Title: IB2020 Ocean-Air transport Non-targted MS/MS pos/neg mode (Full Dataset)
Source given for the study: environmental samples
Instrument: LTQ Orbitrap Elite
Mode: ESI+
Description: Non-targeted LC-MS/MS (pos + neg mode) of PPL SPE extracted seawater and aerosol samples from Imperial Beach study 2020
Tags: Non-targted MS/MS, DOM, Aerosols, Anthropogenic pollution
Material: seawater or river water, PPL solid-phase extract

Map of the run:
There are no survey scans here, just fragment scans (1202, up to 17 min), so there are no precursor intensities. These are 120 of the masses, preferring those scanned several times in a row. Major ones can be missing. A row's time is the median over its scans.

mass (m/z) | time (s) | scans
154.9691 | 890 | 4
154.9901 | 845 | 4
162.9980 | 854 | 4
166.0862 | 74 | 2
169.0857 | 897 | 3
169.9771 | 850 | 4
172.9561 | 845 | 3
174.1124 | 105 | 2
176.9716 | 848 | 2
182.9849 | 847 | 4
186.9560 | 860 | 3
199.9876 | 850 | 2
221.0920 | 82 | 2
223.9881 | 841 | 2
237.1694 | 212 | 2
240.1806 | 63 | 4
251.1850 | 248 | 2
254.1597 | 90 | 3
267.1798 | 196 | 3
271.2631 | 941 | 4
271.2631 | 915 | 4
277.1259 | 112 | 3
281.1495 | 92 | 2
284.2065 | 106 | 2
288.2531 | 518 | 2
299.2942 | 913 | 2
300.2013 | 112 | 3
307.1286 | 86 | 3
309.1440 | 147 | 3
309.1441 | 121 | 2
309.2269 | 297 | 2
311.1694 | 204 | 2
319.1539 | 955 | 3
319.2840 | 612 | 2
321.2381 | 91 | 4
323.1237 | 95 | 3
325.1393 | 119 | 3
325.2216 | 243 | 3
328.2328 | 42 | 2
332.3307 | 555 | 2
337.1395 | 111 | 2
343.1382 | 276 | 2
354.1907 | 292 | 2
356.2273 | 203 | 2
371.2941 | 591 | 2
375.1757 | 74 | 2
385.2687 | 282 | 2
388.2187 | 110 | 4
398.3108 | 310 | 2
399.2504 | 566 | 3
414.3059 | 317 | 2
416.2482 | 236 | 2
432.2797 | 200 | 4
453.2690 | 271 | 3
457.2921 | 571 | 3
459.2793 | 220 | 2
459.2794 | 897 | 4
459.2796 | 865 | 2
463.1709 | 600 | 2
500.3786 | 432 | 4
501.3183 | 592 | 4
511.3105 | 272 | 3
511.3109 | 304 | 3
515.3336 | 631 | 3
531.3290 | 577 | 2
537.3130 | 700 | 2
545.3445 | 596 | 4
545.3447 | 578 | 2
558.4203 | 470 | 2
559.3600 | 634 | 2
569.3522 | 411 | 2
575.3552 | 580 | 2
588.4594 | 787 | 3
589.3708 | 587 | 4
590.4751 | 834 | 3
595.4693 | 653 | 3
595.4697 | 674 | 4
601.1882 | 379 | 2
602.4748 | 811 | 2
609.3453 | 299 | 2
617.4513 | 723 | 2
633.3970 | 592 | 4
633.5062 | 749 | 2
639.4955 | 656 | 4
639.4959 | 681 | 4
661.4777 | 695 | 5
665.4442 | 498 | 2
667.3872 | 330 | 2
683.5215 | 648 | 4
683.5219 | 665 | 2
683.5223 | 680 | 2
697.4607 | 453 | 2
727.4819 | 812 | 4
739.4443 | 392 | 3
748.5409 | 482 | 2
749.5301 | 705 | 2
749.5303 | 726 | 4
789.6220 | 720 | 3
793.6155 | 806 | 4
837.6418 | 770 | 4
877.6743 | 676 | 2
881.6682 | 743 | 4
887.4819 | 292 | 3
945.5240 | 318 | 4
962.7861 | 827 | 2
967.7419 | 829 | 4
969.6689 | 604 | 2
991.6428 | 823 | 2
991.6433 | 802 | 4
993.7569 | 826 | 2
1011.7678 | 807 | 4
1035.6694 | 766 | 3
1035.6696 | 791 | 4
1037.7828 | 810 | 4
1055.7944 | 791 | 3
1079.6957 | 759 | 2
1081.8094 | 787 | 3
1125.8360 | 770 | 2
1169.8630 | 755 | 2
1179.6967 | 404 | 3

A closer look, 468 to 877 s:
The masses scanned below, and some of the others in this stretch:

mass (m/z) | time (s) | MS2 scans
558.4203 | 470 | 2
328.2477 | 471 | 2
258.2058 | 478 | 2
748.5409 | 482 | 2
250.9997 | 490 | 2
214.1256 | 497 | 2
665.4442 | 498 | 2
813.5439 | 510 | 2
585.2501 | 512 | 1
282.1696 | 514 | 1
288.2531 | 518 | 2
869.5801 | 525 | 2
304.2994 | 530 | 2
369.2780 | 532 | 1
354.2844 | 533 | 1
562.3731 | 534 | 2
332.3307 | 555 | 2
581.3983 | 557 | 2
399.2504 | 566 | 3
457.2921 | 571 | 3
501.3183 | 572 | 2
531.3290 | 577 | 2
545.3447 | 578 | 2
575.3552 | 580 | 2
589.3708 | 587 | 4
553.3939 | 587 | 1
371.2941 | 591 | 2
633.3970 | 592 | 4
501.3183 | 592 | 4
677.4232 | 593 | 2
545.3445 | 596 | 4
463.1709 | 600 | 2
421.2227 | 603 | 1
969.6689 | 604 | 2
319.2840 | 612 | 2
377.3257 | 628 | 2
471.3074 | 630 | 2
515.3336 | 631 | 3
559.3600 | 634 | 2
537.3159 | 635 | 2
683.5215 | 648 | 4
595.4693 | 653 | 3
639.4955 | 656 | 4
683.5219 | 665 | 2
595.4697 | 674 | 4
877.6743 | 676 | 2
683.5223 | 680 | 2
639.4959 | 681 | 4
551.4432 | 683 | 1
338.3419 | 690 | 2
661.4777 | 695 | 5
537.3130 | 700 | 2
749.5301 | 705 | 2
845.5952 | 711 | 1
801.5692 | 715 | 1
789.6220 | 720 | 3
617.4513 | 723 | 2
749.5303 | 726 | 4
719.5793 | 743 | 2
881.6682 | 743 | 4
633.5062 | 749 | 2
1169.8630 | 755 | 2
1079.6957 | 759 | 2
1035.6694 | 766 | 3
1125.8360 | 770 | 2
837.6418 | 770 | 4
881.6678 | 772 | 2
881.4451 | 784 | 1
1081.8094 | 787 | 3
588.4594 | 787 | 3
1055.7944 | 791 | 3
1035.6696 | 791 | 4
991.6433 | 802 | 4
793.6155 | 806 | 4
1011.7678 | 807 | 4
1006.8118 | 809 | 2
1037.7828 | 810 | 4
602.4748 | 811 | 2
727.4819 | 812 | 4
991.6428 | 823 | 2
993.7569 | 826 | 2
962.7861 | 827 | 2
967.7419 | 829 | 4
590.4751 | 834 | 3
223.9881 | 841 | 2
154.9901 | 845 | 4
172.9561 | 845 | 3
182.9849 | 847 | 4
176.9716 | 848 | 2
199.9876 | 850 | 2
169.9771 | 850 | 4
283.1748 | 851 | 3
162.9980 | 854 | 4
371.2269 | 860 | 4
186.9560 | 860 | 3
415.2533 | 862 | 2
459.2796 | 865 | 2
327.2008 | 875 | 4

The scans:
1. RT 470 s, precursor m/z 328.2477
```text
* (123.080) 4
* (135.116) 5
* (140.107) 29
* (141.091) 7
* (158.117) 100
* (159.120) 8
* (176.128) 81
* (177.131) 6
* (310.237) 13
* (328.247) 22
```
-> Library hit: C1(CC(C)C)NC(=O)CCCCCCCC(C)OC(=O)CC1O; C18H33NO4; [M+H]+.
Annotated peaks: 123.080: C8H11O+; 135.116: C10H15+; 140.107: C8H14NO+; 158.117: C8H16NO2+; 176.128: C8H18NO3+; 310.237: C18H32NO3+; 328.247: precursor

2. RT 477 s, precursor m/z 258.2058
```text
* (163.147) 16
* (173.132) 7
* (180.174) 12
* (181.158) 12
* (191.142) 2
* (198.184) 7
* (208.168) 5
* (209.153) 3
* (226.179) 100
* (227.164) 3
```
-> Ion C14H28NO3+, likely [M+H]+ of C14H27NO3; structure open. Estimated probability 0.97. Class: Fatty Acyls.
Possible structures for C14H27NO3 [M+H]+ (probability): COC(=O)CCCCCCCCCCCC(N)=O (in silico): 0.09; 14-amino-14-oxotetradecanoic acid, NC(=O)CCCCCCCCCCCCC(=O)O (in silico): 0.03; not listed: 0.88
Annotated peaks: 163.147: C12H19+; 173.132: C13H17+; 180.174: C12H22N+; 181.158: C12H21O+; 198.184: C12H24NO+; 208.168: C13H22NO+; 226.179: C13H24NO2+

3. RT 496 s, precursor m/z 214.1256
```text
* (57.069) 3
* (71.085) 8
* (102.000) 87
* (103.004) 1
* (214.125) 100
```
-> C11H19NOS, seen as [M+H]+; assigned to Octhilinone, CCCCCCCCn1sccc1=O. Estimated probability 0.97.
Possible structures for C11H19NOS [M+H]+ (probability): Octhilinone, CCCCCCCCn1sccc1=O: 0.97; not listed: 0.03
Annotated peaks: 71.085: C5H11+ (piece *CCCCC); 102.000: C3H4NOS+; 214.125: precursor

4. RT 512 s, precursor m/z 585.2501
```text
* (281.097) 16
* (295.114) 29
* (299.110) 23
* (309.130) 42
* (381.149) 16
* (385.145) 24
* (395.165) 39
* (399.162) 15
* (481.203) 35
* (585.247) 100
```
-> Ion C26H42NaO13+, likely [M+Na]+ of C26H42O13; structure open. Estimated probability 0.95.
Annotated peaks: 295.114: C13H20NaO6+; 299.110: C12H20NaO7+; 309.130: C14H22NaO6+; 381.149: C17H26NaO8+; 385.145: C16H26NaO9+; 395.165: C18H28NaO8+; 399.162: C19H27O9+; 481.203: C22H34NaO10+; 585.247: precursor

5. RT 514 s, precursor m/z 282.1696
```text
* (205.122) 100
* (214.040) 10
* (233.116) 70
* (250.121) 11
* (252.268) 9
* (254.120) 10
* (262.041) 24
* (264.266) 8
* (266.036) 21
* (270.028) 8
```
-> Ion formula C15H24NO4+; adduct and structure open. Estimated probability 0.99.
Annotated peaks: 205.122: C13H17O2+; 233.116: C14H17O3+

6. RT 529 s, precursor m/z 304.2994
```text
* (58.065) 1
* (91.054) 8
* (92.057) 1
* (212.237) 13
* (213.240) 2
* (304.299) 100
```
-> Benzododecinium, CCCCCCCCCCCC[N+](C)(C)Cc1ccccc1 or a close isomer (C21H38N, [M]+). Estimated probability 0.97. Class: Benzene and substituted derivatives.
Annotated peaks: 58.065: C3H8N+; 91.054: C7H7+; 212.237: C14H30N+; 304.299: precursor

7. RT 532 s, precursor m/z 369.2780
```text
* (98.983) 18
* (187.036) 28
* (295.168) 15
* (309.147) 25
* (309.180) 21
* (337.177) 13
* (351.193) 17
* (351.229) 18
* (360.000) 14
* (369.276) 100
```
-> Ion formula C25H37O2+; adduct and structure open. A better scan would help confirm this.

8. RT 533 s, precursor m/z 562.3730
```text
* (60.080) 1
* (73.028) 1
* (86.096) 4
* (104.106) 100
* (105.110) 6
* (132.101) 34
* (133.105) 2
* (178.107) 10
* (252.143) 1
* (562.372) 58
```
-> [M+H]+ of C32H51NO7; a weak lead is LDGCC 22:6, CCC=CCC=CCC=CCC=CCC=CCC=CCCC(=O)OCC(O)COC(OCC[N+](C)(C)C)C(=O)[O-] or something close to it. Estimated probability 0.65.
Annotated peaks: 104.106: C5H14NO+; 132.101: C6H14NO2+; 178.107: C7H16NO4+; 562.372: precursor

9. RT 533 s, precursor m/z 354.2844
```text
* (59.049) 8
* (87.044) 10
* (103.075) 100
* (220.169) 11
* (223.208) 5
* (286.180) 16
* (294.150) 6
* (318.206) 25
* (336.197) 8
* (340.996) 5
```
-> Ion C17H40NO6+, likely [M+NH4]+ of C17H36O6; structure open. A better scan would help confirm this. Estimated probability 0.88.
Possible structures for C17H36O6 [M+NH4]+ (probability): CCCCOCCOCCOCOCCOCCOCCCC: 0.38; not listed: 0.62
Annotated peaks: 59.049: C3H7O+; 87.044: C4H7O2+; 103.075: C5H11O2+

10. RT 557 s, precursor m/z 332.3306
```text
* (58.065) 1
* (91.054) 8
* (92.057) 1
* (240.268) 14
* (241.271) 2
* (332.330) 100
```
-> Benzyl-dimethyl-tetradecylammonium, CCCCCCCCCCCCCC[N+](C)(C)Cc1ccccc1 or a close isomer (C23H42N, [M]+). Estimated probability 0.96. Class: Benzene and substituted derivatives.
Annotated peaks: 58.065: C3H8N+; 91.054: C7H7+; 240.268: C16H34N+; 332.330: precursor

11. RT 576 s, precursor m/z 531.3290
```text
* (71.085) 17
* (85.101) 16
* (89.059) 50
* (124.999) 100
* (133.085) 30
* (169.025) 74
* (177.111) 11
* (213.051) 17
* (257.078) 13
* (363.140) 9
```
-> Ion C24H52O10P+, likely [M+H]+ of C24H51O10P; structure open. Estimated probability 0.97.
Possible structures for C24H51O10P [M+H]+ (probability): CCCCCCCCCCCCOCCOCCOCCOCCOCCOCCOP(=O)(O)O (in silico): 0.21; not listed: 0.79
Annotated peaks: 71.085: C5H11+; 85.101: C6H13+; 89.059: C4H9O2+; 124.999: C2H6O4P+; 133.085: C6H13O3+; 169.025: C4H10O5P+; 177.111: C8H17O4+; 213.051: C6H14O6P+; 257.078: C8H18O7P+; 363.140: C12H28O10P+

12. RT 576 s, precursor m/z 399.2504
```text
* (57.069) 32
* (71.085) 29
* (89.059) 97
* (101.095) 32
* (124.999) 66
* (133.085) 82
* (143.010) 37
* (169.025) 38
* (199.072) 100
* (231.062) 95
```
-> Ion C18H40O7P+, likely [M+H]+ of C18H39O7P; structure open. Estimated probability 0.95.
Possible structures for C18H39O7P [M+H]+ (probability): 2-[2-(2-dodecoxyethoxy)ethoxy]ethyl dihydrogen phosphate, CCCCCCCCCCCCOCCOCCOCCOP(=O)(O)O: 0.39; not listed: 0.61
Annotated peaks: 57.069: C4H9+; 71.085: C5H11+; 89.059: C4H9O2+; 101.095: C6H13O+; 124.999: C2H6O4P+; 133.085: C6H13O3+; 143.010: C2H8O5P+; 169.025: C4H10O5P+; 199.072: C6H16O5P+; 231.062: C6H16O7P+

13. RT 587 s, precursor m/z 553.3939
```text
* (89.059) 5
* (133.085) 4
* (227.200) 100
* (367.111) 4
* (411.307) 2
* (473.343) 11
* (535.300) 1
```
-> Ion C28H57O10+, likely [M+H]+ of C28H56O10; structure open. Estimated probability 0.96.
Possible structures for C28H56O10 [M+H]+ (probability): CCCCCCCCCCCC(=O)OCCOCCOCCOCCOCCOCCOCCOCCO: 0.46; not listed: 0.54
Annotated peaks: 89.059: C4H9O2+; 133.085: C6H13O3+; 227.200: C14H27O2+

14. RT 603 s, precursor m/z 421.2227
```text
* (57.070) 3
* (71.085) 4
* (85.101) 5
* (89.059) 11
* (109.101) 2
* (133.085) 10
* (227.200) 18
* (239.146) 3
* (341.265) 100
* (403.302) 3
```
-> Ion C18H38NaO7S+, likely [M+Na]+ of C18H38O7S; structure open. Estimated probability 0.90. Class: Organic sulfuric acids and derivatives.
Possible structures for C18H38O7S [M+Na]+ (probability): 2-[2-(2-dodecoxyethoxy)ethoxy]ethyl hydrogen sulfate, CCCCCCCCCCCCOCCOCCOCCOS(=O)(=O)O: 0.28; not listed: 0.72
Annotated peaks: 71.085: C5H11+; 85.101: C6H13+; 89.059: C4H9O2+; 133.085: C6H13O3+; 227.200: C14H27O2+; 341.265: C18H38NaO4+

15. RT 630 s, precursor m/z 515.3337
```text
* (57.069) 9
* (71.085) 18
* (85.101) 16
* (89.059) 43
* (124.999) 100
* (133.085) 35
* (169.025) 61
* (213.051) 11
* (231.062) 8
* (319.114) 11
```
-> Ion C24H52O9P+, likely [M+H]+ of C24H51O9P; structure open. Estimated probability 0.98. Class: Organic phosphoric acids and derivatives.
Possible structures for C24H51O9P [M+H]+ (probability): CCCCCCCCCCCCCCOCCOCCOCCOCCOCCOP(=O)(O)O (in silico): 0.22; not listed: 0.78
Annotated peaks: 57.069: C4H9+; 71.085: C5H11+; 85.101: C6H13+; 89.059: C4H9O2+; 124.999: C2H6O4P+; 133.085: C6H13O3+; 169.025: C4H10O5P+; 213.051: C6H14O6P+; 231.062: C6H16O7P+; 319.114: C10H24O9P+

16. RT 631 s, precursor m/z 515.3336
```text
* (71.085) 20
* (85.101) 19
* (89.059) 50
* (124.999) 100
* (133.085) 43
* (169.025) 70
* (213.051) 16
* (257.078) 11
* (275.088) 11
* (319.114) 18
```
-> Ion C24H52O9P+, likely [M+H]+ of C24H51O9P; structure open. Estimated probability 0.98. Class: Organic phosphoric acids and derivatives.
Possible structures for C24H51O9P [M+H]+ (probability): CCCCCCCCCCCCCCOCCOCCOCCOCCOCCOP(=O)(O)O (in silico): 0.22; not listed: 0.78
Annotated peaks: 71.085: C5H11+; 85.101: C6H13+; 89.059: C4H9O2+; 124.999: C2H6O4P+; 133.085: C6H13O3+; 169.025: C4H10O5P+; 213.051: C6H14O6P+; 257.078: C8H18O7P+; 275.088: C8H20O8P+; 319.114: C10H24O9P+

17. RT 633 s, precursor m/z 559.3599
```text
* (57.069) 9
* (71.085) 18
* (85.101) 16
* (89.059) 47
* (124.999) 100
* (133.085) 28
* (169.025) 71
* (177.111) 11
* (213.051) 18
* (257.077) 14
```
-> Ion C26H56O10P+, likely [M+H]+ of C26H55O10P; structure open. Estimated probability 0.98. Class: Organic phosphoric acids and derivatives.
Possible structures for C26H55O10P [M+H]+ (probability): CCCCCCCCCCCCCCOCCOCCOCCOCCOCCOCCOP(=O)(O)O: 0.49; not listed: 0.51
Annotated peaks: 57.069: C4H9+; 71.085: C5H11+; 85.101: C6H13+; 89.059: C4H9O2+; 124.999: C2H6O4P+; 133.085: C6H13O3+; 169.025: C4H10O5P+; 177.111: C8H17O4+; 213.051: C6H14O6P+; 257.077: C8H18O7P+

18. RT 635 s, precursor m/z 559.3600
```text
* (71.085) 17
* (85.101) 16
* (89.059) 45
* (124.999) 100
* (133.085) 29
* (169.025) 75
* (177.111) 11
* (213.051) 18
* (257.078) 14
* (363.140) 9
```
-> Ion C26H56O10P+, likely [M+H]+ of C26H55O10P; structure open. Estimated probability 0.98. Class: Organic phosphoric acids and derivatives.
Possible structures for C26H55O10P [M+H]+ (probability): CCCCCCCCCCCCCCOCCOCCOCCOCCOCCOCCOP(=O)(O)O: 0.49; not listed: 0.51
Annotated peaks: 71.085: C5H11+; 85.101: C6H13+; 89.059: C4H9O2+; 124.999: C2H6O4P+; 133.085: C6H13O3+; 169.025: C4H10O5P+; 177.111: C8H17O4+; 213.051: C6H14O6P+; 257.078: C8H18O7P+; 363.140: C12H28O10P+

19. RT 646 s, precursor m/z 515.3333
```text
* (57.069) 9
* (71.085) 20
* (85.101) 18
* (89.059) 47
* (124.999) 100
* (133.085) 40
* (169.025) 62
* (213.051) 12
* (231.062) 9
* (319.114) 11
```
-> Ion C24H52O9P+, likely [M+H]+ of C24H51O9P; structure open. Estimated probability 0.98.
Possible structures for C24H51O9P [M+H]+ (probability): CCCCCCCCCCCCCCOCCOCCOCCOCCOCCOP(=O)(O)O (in silico): 0.22; not listed: 0.78
Annotated peaks: 57.069: C4H9+; 71.085: C5H11+; 85.101: C6H13+; 89.059: C4H9O2+; 124.999: C2H6O4P+; 133.085: C6H13O3+; 169.025: C4H10O5P+; 213.051: C6H14O6P+; 231.062: C6H16O7P+; 319.114: C10H24O9P+

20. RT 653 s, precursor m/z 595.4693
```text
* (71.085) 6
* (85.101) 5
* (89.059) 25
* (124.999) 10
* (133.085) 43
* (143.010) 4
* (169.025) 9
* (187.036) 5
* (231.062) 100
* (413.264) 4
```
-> Formula C32H67O7P ([M+H]+), rings plus double bonds: 0. No structure assigned.
Annotated peaks: 71.085: C5H11+; 85.101: C6H13+; 124.999: C2H6O4P+; 169.025: C4H10O5P+; 187.036: C4H12O6P+; 231.062: C6H16O7P+; 413.264: C19H42O7P+

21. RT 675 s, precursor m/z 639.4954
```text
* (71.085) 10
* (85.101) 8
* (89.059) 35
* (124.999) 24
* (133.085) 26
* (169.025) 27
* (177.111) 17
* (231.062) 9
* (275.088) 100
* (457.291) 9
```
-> Ion C34H72O8P+, likely [M+H]+ of C34H71O8P; structure open. Estimated probability 0.80. Class: Organic phosphoric acids and derivatives.
Annotated peaks: 71.085: C5H11+; 85.101: C6H13+; 124.999: C2H6O4P+; 169.025: C4H10O5P+; 231.062: C6H16O7P+; 275.088: C8H20O8P+; 457.291: C21H46O8P+

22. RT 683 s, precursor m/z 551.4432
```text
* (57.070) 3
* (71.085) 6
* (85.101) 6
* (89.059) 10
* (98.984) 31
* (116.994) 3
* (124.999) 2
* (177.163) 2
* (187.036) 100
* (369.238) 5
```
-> Best ion formula, uncertain: C30H64O6P+. Estimated probability 0.56.
Annotated peaks: 71.085: C5H11+; 85.101: C6H13+; 98.984: H4O4P+; 187.036: C4H12O6P+; 369.238: C17H38O6P+

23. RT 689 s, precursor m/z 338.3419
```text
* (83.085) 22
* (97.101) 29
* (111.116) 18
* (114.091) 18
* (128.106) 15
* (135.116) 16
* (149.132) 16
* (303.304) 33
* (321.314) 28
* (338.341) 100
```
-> C22H43NO, seen as [M+H]+: FA 22:1 amide.
Annotated peaks: 83.085: C6H11+; 97.101: C7H13+; 111.116: C8H15+; 114.091: C6H12NO+; 128.106: C7H14NO+; 135.116: C10H15+; 149.132: C11H17+; 303.304: C22H39+; 321.314: C22H41O+; 338.341: precursor

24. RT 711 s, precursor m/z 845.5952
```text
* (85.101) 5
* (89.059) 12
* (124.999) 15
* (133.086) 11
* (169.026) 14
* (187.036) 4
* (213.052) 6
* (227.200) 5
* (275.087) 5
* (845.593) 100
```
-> Low-mass fragments fit 133.086 C6H13O3+, 89.059 C4H9O2+, 85.101 C6H13+. No formula scored well. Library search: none.

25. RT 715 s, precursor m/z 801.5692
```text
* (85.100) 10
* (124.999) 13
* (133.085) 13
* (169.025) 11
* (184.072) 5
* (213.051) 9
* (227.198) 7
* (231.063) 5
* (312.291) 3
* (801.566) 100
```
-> Low-mass fragments fit 133.085 C6H13O3+, 85.100 C6H13+. No formula scored well. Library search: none.

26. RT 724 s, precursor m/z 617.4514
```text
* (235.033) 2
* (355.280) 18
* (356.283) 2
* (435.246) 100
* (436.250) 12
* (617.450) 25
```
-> Tentative formulas, best first: C32H67NaO7P+, score 0.26. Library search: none.

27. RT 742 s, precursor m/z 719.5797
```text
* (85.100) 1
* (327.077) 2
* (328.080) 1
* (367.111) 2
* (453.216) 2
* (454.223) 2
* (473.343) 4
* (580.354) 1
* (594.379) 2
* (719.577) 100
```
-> Best ion formula, uncertain: C42H80NaO7+. A better scan would help confirm this.

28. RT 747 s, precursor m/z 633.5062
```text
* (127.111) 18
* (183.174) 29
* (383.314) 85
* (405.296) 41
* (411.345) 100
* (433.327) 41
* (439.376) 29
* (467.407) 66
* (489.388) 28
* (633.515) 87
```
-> Low-mass fragments fit 127.111 C8H15O+. Tentative formulas, best first: C37H70NaO6+, score 0.09. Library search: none.

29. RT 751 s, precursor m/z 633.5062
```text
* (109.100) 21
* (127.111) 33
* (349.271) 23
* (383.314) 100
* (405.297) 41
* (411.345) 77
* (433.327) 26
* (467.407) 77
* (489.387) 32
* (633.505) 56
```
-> Best ion formula, uncertain: C37H70NaO6+.
Annotated peaks: 109.100: C8H13+; 127.111: C8H15O+; 349.271: C22H37O3+; 383.314: C23H43O4+; 411.345: C25H47O4+; 433.327: C25H46NaO4+; 467.407: C29H55O4+; 633.505: precursor

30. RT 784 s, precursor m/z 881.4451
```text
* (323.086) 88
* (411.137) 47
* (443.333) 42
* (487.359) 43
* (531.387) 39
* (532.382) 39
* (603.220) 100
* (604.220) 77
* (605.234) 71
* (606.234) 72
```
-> No formula scored well. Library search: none.

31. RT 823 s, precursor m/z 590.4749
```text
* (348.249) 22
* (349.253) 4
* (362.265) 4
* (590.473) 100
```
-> Ion C34H65NNaO5+, likely [M+Na]+ of C34H65NO5; structure open. Estimated probability 0.99. Class: Carboxylic acids and derivatives.
Annotated peaks: 348.249: C19H35NNaO3+; 362.265: C20H37NNaO3+; 590.473: precursor

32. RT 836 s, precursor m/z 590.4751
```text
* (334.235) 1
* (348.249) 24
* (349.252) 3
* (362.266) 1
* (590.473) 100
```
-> Ion C34H65NNaO5+, likely [M+Na]+ of C34H65NO5; structure open. Estimated probability 0.99. Class: Carboxylic acids and derivatives.
Annotated peaks: 348.249: C19H35NNaO3+; 362.266: C20H37NNaO3+; 590.473: precursor

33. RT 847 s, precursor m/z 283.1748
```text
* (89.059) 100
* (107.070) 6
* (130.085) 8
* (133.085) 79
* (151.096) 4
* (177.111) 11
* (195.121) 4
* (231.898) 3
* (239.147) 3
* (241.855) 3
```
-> Hexaethylene glycol, C12H26O7, [M+H]+, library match (level 2). SMILES OCCOCCOCCOCCOCCOCCO. (Organooxygen compounds).
Annotated peaks: 89.059: C4H9O2+ (piece *CCOCCO); 133.085: C6H13O3+ (piece *CCOCCOCCO); 151.096: C6H15O4+ (piece *OCCOCCOCCO); 177.111: C8H17O4+ (piece *CCOCCOCCOCCO); 195.121: C8H19O5+ (piece *OCCOCCOCCOCCO); 239.147: C10H23O6+

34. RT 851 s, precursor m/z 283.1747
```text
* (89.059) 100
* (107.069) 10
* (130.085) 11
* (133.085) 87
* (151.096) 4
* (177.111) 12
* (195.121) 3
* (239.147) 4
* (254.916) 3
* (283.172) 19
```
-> Neutral formula C12H26O7 ([M+H]+); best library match Hexaethylene glycol, SMILES C(CO)OCCOCCOCCOCCOCCO.
Annotated peaks: 89.059: C4H9O2+ (piece *CCOCCO); 133.085: C6H13O3+ (piece *CCOCCOCCO); 151.096: C6H15O4+ (piece *OCCOCCOCCO); 177.111: C8H17O4+ (piece *CCOCCOCCOCCO); 195.121: C8H19O5+ (piece *OCCOCCOCCOCCO); 239.147: C10H23O6+; 283.172: precursor

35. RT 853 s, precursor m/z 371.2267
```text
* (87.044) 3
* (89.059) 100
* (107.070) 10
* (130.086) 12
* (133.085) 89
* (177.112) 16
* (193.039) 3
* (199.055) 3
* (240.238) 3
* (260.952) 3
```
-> Octaethylene glycol, OCCOCCOCCOCCOCCOCCOCCOCCO or a close isomer (C16H34O9, [M+H]+). Estimated probability 0.93. Class: Organooxygen compounds.
Possible structures for C16H34O9 [M+H]+ (probability): Octaethylene glycol, OCCOCCOCCOCCOCCOCCOCCOCCO: 0.46; not listed: 0.54
Annotated peaks: 89.059: C4H9O2+; 107.070: C4H11O3+; 133.085: C6H13O3+; 177.112: C8H17O4+

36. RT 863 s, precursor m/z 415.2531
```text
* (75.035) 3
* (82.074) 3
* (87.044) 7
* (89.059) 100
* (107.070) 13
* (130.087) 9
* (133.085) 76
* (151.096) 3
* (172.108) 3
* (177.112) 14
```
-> Nonaethylene glycol, OCCOCCOCCOCCOCCOCCOCCOCCOCCO or a close isomer (C18H38O10, [M+H]+). Estimated probability 0.93. Class: Organooxygen compounds.
Possible structures for C18H38O10 [M+H]+ (probability): Nonaethylene glycol, OCCOCCOCCOCCOCCOCCOCCOCCOCCO: 0.46; not listed: 0.54
Annotated peaks: 87.044: C4H7O2+; 89.059: C4H9O2+; 107.070: C4H11O3+; 133.085: C6H13O3+; 177.112: C8H17O4+

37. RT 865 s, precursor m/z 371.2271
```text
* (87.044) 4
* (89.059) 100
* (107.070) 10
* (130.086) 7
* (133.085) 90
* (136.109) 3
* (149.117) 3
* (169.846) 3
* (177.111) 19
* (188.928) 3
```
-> Octaethylene glycol, OCCOCCOCCOCCOCCOCCOCCOCCO or a close isomer (C16H34O9, [M+H]+). Estimated probability 0.93. Class: Organooxygen compounds.
Possible structures for C16H34O9 [M+H]+ (probability): Octaethylene glycol, OCCOCCOCCOCCOCCOCCOCCOCCO: 0.46; not listed: 0.54
Annotated peaks: 87.044: C4H7O2+; 89.059: C4H9O2+; 107.070: C4H11O3+; 133.085: C6H13O3+; 177.111: C8H17O4+

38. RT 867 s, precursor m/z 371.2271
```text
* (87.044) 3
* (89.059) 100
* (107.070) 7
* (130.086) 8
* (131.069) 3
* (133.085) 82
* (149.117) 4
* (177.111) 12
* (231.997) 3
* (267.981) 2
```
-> Octaethylene glycol, OCCOCCOCCOCCOCCOCCOCCOCCO or a close isomer (C16H34O9, [M+H]+). Estimated probability 0.93. Class: Organooxygen compounds.
Possible structures for C16H34O9 [M+H]+ (probability): Octaethylene glycol, OCCOCCOCCOCCOCCOCCOCCOCCO: 0.46; not listed: 0.54
Annotated peaks: 89.059: C4H9O2+; 107.070: C4H11O3+; 133.085: C6H13O3+; 177.111: C8H17O4+

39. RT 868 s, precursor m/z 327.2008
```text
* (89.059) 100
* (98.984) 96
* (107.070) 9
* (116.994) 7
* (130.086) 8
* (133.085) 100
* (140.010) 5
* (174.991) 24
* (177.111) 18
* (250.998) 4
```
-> C14H30O8, seen as [M+H]+; assigned to heptaethylene glycol, OCCOCCOCCOCCOCCOCCOCCO. Estimated probability 0.94.
Possible structures for C14H30O8 [M+H]+ (probability): heptaethylene glycol, OCCOCCOCCOCCOCCOCCOCCO: 0.94; not listed: 0.06
Annotated peaks: 89.059: C4H9O2+ (piece *CCOCCO); 107.070: C4H11O3+ (piece *OCCOCCO); 133.085: C6H13O3+ (piece *CCOCCOCCO); 177.111: C8H17O4+ (piece *CCOCCOCCOCCO)

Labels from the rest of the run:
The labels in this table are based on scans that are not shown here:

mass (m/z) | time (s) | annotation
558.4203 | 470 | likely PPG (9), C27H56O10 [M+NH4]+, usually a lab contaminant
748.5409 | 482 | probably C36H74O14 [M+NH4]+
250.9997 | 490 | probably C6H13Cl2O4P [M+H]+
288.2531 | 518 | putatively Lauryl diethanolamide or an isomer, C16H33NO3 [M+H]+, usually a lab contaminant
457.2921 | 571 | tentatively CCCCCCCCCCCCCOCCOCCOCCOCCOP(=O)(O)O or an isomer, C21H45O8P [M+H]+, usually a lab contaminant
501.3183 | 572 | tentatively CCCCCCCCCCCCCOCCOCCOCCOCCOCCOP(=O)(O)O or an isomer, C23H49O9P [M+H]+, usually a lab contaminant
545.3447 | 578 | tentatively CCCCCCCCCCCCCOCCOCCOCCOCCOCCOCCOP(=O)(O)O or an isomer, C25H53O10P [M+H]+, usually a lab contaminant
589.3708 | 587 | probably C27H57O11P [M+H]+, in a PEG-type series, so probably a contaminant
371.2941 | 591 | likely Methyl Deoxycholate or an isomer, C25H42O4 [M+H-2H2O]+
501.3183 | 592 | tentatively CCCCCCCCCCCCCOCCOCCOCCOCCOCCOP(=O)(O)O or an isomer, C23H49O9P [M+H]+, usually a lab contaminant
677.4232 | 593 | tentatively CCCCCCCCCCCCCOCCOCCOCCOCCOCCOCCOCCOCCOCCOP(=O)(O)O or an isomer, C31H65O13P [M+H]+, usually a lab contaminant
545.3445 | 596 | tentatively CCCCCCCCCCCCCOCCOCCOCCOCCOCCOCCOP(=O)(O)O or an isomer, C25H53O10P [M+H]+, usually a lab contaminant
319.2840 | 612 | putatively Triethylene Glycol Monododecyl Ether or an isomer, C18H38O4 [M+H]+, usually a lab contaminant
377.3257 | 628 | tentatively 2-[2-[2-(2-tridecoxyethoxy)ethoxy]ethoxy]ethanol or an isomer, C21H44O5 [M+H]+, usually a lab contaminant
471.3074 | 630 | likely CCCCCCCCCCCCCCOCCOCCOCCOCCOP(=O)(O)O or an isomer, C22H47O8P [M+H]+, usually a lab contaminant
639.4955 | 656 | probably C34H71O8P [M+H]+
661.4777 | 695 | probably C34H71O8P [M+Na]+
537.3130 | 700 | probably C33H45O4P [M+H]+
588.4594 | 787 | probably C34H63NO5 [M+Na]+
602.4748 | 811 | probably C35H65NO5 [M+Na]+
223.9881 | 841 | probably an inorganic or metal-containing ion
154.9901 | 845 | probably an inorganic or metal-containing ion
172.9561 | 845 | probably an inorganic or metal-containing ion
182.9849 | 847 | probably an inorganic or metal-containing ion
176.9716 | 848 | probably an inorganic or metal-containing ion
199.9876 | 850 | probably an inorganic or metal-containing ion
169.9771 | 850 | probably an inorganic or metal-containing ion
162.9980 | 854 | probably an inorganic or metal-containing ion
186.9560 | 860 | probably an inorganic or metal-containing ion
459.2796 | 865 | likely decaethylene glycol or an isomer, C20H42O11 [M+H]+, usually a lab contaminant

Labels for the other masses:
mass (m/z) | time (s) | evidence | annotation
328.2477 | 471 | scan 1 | putatively CC(C)CC1NC(=O)CCCCCCCC(C)OC(=O)CC1O, C18H33NO4 [M+H]+
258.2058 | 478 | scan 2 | probably C14H27NO3 [M+H]+
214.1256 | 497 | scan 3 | Octhilinone, C11H19NOS [M+H]+, usually a lab contaminant
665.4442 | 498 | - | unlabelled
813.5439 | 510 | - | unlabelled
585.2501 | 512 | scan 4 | probably C26H42O13 [M+Na]+
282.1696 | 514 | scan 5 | C15H24NO4+
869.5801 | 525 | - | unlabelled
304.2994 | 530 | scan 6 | Benzododecinium or an isomer, C21H38N [M]+, usually a lab contaminant
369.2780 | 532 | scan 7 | probably C25H37O2+
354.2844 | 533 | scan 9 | probably C17H36O6 [M+NH4]+
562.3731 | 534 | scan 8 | tentatively LDGCC 22:6 or an isomer, C32H51NO7 [M+H]+
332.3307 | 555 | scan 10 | Benzyl-dimethyl-tetradecylammonium or an isomer, C23H42N [M]+, usually a lab contaminant
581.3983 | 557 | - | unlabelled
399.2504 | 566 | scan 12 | probably C18H39O7P [M+H]+, in a PEG-type series, so probably a contaminant
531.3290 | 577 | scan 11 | probably C24H51O10P [M+H]+, in a PEG-type series, so probably a contaminant
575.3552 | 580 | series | probably a PEG-type polymer or detergent, one of a series with steps of C2H4O
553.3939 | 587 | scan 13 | probably C28H56O10 [M+H]+
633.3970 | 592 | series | probably a PEG-type polymer or detergent, one of a series with steps of C2H4O
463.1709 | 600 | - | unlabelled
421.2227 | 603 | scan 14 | probably C18H38O7S [M+Na]+
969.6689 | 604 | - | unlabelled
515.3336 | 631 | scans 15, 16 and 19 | probably C24H51O9P [M+H]+, in a PEG-type series, so probably a contaminant
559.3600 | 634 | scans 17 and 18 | probably C26H55O10P [M+H]+, in a PEG-type series, so probably a contaminant
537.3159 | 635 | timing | probably [M+Na]+ of the molecule that gives 515.3336 (C24H51O9P), in a PEG-type series, so probably a contaminant
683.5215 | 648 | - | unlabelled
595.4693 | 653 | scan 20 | probably C32H67O7P [M+H]+
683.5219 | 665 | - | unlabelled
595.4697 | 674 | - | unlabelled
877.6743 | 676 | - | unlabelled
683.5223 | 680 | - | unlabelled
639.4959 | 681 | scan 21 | probably C34H71O8P [M+H]+
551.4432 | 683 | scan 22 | tentatively C30H64O6P+
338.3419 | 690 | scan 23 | putatively FA 22:1 amide, C22H43NO [M+H]+, usually a lab contaminant
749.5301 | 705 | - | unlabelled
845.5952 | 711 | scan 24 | unlabelled
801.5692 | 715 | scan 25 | unlabelled
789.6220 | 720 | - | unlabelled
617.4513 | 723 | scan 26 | unlabelled
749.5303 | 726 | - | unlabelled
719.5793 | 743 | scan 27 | tentatively C42H80NaO7+
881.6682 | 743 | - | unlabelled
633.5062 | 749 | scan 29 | tentatively C37H70NaO6+
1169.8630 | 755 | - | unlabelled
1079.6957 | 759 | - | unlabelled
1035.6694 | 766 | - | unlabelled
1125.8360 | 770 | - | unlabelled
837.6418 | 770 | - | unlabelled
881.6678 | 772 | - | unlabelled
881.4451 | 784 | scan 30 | unlabelled
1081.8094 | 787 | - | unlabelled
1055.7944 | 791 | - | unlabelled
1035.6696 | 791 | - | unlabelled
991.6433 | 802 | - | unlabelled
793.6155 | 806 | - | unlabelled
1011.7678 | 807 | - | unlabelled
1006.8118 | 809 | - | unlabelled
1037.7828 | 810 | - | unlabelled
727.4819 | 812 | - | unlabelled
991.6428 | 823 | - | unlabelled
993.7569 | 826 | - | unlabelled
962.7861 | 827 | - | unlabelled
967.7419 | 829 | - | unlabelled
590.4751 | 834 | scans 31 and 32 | probably C34H65NO5 [M+Na]+
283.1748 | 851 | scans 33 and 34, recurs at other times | putatively Hexaethylene glycol, C12H26O7 [M+H]+, usually a lab contaminant (perhaps background, or a peak's tail)
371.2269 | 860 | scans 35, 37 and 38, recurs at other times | Octaethylene glycol or an isomer, C16H34O9 [M+H]+, usually a lab contaminant (perhaps background, or a peak's tail)
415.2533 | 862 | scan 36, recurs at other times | Nonaethylene glycol or an isomer, C18H38O10 [M+H]+, usually a lab contaminant (perhaps background, or a peak's tail)
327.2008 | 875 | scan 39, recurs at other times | heptaethylene glycol, C14H30O8 [M+H]+, usually a lab contaminant (perhaps background, or a peak's tail)

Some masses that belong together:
- At 631 s, 2 masses probably come from one molecule, C24H51O9P, in a PEG-type series, so probably a contaminant: 515.3336 [M+H]+ and 537.3159 [M+Na]+.